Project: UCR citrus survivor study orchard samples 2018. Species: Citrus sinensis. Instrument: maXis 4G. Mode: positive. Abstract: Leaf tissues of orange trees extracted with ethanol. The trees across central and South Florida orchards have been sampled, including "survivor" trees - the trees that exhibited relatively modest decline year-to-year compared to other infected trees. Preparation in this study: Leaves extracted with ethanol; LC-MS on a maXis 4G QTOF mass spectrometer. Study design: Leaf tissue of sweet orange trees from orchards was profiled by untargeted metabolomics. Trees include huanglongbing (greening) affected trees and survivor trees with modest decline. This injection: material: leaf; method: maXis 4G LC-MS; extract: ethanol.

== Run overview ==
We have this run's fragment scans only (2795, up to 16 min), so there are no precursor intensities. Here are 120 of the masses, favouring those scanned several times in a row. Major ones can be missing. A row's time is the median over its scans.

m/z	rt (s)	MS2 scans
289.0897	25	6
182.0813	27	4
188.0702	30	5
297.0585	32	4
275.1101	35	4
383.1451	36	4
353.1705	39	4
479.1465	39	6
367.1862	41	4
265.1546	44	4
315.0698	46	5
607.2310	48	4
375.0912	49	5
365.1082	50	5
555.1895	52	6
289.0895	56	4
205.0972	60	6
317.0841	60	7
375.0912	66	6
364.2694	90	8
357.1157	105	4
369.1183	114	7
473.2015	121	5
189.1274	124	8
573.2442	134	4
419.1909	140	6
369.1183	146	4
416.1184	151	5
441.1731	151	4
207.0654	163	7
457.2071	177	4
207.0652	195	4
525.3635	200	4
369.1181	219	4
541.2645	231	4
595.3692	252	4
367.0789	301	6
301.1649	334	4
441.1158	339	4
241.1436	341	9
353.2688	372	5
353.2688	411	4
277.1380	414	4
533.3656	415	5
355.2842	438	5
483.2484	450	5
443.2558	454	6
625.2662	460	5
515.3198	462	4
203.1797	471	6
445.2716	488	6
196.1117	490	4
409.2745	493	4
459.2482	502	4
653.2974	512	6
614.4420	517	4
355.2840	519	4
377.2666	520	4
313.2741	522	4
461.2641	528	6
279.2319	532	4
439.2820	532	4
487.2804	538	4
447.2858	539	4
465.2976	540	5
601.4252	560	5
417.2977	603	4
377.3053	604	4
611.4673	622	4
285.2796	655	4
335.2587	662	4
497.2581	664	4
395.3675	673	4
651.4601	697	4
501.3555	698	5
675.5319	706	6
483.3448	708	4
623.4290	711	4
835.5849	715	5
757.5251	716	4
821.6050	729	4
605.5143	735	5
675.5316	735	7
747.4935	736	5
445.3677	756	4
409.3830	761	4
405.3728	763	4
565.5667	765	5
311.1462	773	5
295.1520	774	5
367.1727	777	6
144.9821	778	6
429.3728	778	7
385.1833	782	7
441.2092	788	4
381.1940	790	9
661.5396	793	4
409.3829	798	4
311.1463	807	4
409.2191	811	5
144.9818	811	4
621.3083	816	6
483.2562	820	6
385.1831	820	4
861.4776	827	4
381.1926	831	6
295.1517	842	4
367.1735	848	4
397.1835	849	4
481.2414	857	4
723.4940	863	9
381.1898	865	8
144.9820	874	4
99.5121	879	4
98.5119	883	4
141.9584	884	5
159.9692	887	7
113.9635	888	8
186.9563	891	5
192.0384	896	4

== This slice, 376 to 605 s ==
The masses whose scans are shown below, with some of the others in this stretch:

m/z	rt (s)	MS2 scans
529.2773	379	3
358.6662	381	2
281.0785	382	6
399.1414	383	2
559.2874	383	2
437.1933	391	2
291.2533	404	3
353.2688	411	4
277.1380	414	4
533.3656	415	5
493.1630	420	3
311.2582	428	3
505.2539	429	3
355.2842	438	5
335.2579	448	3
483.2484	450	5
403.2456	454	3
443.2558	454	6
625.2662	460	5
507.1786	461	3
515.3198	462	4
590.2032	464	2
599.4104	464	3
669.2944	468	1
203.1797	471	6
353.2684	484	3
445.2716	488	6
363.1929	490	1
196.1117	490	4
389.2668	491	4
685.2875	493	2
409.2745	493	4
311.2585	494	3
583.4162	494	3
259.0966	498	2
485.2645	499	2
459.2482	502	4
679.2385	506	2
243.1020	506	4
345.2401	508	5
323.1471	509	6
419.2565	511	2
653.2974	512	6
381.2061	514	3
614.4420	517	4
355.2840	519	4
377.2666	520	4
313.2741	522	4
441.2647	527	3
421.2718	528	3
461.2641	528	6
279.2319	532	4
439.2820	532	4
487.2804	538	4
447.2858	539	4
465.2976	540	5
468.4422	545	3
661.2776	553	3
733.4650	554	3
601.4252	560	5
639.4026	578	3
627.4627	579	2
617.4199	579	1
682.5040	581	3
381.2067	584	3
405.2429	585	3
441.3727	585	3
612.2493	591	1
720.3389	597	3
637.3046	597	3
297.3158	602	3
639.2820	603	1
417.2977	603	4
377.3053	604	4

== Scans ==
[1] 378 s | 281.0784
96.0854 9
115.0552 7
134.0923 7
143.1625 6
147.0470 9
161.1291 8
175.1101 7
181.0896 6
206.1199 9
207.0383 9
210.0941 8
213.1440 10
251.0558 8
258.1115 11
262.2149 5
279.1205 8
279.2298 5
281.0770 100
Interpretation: Ion formula probably C15H14NaO4+. This scan alone may not settle the call.

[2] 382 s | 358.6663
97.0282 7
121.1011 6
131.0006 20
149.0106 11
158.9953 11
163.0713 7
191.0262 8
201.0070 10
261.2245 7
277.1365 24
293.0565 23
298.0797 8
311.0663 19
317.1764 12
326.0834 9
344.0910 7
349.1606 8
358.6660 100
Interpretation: Small ions: 121.1011 C9H13+, 97.0282 C5H5O2+.

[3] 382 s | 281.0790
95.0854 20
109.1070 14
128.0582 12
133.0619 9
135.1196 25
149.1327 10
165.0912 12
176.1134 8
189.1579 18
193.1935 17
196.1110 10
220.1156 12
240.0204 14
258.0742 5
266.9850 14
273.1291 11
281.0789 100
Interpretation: Ion formula probably C15H14NaO4+. This scan alone may not settle the call.

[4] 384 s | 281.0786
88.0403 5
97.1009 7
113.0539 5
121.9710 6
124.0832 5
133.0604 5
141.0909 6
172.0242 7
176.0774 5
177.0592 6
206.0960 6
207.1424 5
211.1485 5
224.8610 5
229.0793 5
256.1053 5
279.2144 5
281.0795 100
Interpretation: Ion formula probably C15H14NaO4+. This scan alone may not settle the call.

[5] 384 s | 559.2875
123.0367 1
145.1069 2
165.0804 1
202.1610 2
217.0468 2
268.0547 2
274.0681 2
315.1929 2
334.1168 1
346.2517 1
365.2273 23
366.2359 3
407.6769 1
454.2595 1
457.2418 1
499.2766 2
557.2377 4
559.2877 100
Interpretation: Ion formula probably C29H44NaO9+. This scan alone may not settle the call.

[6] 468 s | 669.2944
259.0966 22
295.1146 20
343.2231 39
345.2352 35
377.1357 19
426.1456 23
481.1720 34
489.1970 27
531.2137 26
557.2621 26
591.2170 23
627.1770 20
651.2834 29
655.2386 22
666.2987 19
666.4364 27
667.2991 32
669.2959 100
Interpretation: C37H44F3N2O4S+ fits the precursor's mass; [M+H]+ of C37H43F3N2O4S. Structure not assigned.
Peak assignments: 669.2959 = C37H44F3N2O4S+ precursor; 651.2834 = C37H42F3N2O3S+ (loss of H2O); 591.2170 = C35H34F3O3S+; 481.1720 = C27H24F3N2O3+

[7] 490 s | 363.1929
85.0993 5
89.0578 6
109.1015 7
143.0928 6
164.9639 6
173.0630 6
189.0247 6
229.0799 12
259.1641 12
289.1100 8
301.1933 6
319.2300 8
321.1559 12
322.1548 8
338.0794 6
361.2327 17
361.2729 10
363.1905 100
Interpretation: Ion formula probably C22H28NaO3+. Another ion of the same compound would help confirm this.

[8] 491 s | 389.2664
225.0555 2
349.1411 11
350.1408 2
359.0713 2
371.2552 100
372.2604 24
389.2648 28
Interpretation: Likely formula C22H38O4 ([M+Na]+, ion C22H38NaO4+).
Peak assignments: 389.2648 = C22H38NaO4+ precursor; 371.2552 = C22H36NaO3+ (loss of H2O)

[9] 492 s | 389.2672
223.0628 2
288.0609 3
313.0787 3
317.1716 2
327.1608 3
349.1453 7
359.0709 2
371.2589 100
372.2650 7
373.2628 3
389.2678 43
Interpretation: Ion formula probably C24H37O4+. This scan alone may not settle the call.

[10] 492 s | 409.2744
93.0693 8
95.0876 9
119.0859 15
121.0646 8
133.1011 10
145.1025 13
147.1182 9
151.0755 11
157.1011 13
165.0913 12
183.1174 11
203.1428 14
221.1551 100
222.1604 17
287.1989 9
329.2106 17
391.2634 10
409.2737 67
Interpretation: Ion formula C27H37O3+; adduct and structure open.

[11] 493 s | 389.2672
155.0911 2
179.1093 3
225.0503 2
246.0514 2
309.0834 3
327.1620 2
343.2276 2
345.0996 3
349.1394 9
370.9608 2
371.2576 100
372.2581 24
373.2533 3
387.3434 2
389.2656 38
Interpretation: Ion formula probably C24H37O4+. This scan alone may not settle the call.
Peak assignments: 389.2656 = C24H37O4+ precursor; 371.2576 = C24H35O3+ (loss of H2O)

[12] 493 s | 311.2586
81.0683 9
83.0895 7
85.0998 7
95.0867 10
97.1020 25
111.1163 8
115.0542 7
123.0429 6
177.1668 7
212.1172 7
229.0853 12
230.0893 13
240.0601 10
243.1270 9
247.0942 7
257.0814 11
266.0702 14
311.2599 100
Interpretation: Small ions: 111.1163 C8H15+.

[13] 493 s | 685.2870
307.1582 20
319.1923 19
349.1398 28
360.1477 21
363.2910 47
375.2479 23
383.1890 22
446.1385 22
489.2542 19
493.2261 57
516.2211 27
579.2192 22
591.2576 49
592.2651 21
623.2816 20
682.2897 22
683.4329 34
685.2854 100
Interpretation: Candidate ion formulas, none certain: C37H41N4O9+, score 0.09.

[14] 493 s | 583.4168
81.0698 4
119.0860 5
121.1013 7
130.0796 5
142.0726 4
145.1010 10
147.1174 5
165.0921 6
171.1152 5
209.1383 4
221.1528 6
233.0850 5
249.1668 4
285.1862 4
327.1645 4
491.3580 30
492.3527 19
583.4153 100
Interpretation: Ion formula probably C40H55O3+. This scan alone may not settle the call.

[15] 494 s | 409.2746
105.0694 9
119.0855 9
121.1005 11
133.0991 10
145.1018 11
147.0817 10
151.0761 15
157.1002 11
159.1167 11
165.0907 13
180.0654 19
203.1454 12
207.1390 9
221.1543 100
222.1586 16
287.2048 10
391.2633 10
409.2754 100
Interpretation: Likely formula C27H36O3 ([M+H]+, ion C27H37O3+).

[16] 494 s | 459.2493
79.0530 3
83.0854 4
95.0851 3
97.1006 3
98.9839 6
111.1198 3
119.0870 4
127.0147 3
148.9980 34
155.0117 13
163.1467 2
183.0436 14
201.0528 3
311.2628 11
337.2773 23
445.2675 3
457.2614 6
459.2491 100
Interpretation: Small ions: 97.1006 C7H13+, 95.0851 C7H11+, 83.0854 C6H11+.

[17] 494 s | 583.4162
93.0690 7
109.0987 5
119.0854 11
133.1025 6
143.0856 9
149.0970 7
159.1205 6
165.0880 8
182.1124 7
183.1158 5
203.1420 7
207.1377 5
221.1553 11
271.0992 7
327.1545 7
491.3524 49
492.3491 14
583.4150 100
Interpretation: Ion formula probably C40H55O3+. This scan alone may not settle the call.

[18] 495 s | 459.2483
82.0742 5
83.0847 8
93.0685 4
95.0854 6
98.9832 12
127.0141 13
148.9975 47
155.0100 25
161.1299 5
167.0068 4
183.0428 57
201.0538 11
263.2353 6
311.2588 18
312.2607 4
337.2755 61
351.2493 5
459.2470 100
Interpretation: Ion formula probably C21H41NaO7P+. This scan alone may not settle the call.

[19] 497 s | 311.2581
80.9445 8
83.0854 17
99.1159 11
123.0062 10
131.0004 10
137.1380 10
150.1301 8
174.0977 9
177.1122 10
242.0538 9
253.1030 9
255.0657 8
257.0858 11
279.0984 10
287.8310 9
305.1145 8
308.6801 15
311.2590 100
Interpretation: Ion formula C19H35O3+; adduct and structure open.

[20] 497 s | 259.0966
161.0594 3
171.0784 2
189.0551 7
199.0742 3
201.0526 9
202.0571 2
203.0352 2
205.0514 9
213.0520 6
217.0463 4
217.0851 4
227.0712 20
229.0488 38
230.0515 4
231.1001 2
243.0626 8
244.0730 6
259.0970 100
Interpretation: Ion formula probably C15H15O4+. Another ion of the same compound would help confirm this.

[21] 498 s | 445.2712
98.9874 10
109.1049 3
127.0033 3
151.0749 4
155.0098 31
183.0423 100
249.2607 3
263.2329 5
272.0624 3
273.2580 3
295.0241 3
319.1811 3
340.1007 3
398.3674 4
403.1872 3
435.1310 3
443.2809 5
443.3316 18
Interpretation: Ion formula probably C23H42O6P+. Another ion of the same compound would help confirm this.
Peak assignments: 183.0423 = C5H12O5P+; 155.0098 = C3H8O5P+; 151.0749 = C9H11O2+

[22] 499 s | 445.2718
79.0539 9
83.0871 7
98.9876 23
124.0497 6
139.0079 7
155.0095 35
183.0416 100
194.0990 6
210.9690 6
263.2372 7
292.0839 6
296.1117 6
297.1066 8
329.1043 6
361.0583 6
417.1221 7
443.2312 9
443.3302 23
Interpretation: Small ions: 79.0539 C6H7+.

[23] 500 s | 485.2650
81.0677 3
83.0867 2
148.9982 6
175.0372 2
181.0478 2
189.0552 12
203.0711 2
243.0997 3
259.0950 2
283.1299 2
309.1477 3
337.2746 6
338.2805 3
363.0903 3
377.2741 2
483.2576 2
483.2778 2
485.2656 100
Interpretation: Ion formula probably C27H37N2O6+. This scan alone may not settle the call.

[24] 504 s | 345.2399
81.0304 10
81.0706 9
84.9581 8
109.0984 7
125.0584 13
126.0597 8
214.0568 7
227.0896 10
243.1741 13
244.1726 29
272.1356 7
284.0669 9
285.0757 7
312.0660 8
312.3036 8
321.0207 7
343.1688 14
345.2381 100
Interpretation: Ion formula probably C20H34NaO3+. This scan alone may not settle the call.

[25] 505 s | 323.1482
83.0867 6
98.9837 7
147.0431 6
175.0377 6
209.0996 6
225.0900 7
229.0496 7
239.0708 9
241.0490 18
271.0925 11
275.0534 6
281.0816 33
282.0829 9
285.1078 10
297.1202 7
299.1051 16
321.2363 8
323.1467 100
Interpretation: No annotation.

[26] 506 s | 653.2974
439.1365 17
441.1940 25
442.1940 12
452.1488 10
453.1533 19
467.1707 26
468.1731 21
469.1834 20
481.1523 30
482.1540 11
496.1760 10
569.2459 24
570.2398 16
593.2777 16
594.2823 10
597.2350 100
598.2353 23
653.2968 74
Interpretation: Likely formula C37H40N4O7 ([M+H]+, ion C37H41N4O7+).
Peak assignments: 653.2968 = C37H41N4O7+ precursor; 597.2350 = C33H33N4O7+ (loss of C4H8); 496.1760 = C30H26NO6+; 481.1523 = C29H23NO6+•; 469.1834 = C24H27N3O7+•; 467.1707 = C27H23N4O4+; 453.1533 = C26H21N4O4+; 452.1488 = C28H22NO5+; 441.1940 = C31H25N2O+; 439.1365 = C22H21N3O7+•

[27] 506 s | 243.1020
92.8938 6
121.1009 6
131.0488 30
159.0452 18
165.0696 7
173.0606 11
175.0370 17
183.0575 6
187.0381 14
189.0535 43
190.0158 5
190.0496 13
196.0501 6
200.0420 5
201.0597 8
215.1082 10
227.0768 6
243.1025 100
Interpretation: Ion formula C15H15O3+; adduct and structure open.

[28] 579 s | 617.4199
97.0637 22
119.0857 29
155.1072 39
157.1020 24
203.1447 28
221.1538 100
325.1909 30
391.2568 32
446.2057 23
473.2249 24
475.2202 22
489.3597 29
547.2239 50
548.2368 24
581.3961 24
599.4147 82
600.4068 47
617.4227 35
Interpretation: Ion formula probably C40H57O5+.

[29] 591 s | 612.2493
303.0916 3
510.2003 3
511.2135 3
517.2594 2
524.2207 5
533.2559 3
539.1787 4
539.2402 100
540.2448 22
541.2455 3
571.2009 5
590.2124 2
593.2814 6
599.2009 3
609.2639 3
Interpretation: Candidate ion formulas, none certain: C33H37F3N3O3S+, score 0.34.

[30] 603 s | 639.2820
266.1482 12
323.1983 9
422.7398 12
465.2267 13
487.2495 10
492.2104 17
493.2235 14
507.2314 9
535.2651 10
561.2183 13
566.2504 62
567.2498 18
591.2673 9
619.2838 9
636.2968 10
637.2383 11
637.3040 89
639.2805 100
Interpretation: Precursor loses C6H10O4 to 493.2235.

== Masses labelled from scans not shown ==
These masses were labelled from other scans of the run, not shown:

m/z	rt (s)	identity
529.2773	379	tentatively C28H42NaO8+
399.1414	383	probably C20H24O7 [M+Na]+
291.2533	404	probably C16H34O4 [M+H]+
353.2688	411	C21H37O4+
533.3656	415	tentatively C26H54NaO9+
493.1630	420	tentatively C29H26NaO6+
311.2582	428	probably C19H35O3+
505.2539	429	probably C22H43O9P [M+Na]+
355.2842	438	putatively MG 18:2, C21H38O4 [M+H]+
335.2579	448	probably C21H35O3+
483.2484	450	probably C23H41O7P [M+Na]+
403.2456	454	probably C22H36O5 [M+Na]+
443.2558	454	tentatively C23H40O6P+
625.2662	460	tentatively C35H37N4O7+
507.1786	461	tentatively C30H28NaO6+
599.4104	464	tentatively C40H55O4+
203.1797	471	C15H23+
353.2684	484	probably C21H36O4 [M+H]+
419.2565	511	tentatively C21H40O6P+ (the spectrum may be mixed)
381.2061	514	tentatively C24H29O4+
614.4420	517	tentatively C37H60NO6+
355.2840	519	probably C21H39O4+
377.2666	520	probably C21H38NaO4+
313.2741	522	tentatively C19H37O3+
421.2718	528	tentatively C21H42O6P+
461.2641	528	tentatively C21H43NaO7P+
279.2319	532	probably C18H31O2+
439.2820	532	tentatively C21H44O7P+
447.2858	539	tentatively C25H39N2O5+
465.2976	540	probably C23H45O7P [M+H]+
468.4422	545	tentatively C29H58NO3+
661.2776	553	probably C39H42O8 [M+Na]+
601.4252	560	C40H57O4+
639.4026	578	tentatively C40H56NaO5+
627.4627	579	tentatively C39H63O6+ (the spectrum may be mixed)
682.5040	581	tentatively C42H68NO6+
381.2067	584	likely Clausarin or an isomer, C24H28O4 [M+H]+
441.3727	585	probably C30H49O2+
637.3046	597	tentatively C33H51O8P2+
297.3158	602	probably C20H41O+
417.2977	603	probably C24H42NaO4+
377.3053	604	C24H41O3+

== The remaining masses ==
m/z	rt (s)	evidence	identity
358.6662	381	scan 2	unassigned
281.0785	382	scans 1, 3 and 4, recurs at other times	tentatively C15H14NaO4+ (perhaps background, or a peak's tail)
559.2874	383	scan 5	tentatively C29H44NaO9+
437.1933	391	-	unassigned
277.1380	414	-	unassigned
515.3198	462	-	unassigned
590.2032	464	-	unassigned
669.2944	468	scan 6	probably C37H43F3N2O4S [M+H]+
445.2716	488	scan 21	tentatively C23H42O6P+
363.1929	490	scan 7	tentatively C22H28NaO3+
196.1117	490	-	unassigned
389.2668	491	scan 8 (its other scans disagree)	probably C22H38O4 [M+Na]+
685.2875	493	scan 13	unassigned
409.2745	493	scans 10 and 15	probably C27H36O3 [M+H]+
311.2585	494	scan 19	probably C19H35O3+
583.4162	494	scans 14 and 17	tentatively C40H55O3+
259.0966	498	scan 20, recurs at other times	tentatively C15H15O4+ (perhaps background, or a peak's tail)
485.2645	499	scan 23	tentatively C27H37N2O6+
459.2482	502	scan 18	tentatively C21H41NaO7P+
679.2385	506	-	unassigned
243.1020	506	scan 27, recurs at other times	probably C15H15O3+ (perhaps background, or a peak's tail)
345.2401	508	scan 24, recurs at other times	tentatively C20H34NaO3+ (perhaps background, or a peak's tail)
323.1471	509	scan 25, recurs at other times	unassigned (perhaps background, or a peak's tail)
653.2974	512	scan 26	probably C37H40N4O7 [M+H]+
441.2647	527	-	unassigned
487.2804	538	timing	probably [M+Na]+ of the molecule that gives 465.2976 (C23H45O7P)
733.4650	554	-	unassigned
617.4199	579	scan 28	tentatively C40H57O5+
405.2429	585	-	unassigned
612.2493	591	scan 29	unassigned
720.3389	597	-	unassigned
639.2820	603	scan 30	unassigned

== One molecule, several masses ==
- At 540 s, 2 masses probably come from one molecule, C23H45O7P: 465.2976 [M+H]+ and 487.2804 [M+Na]+.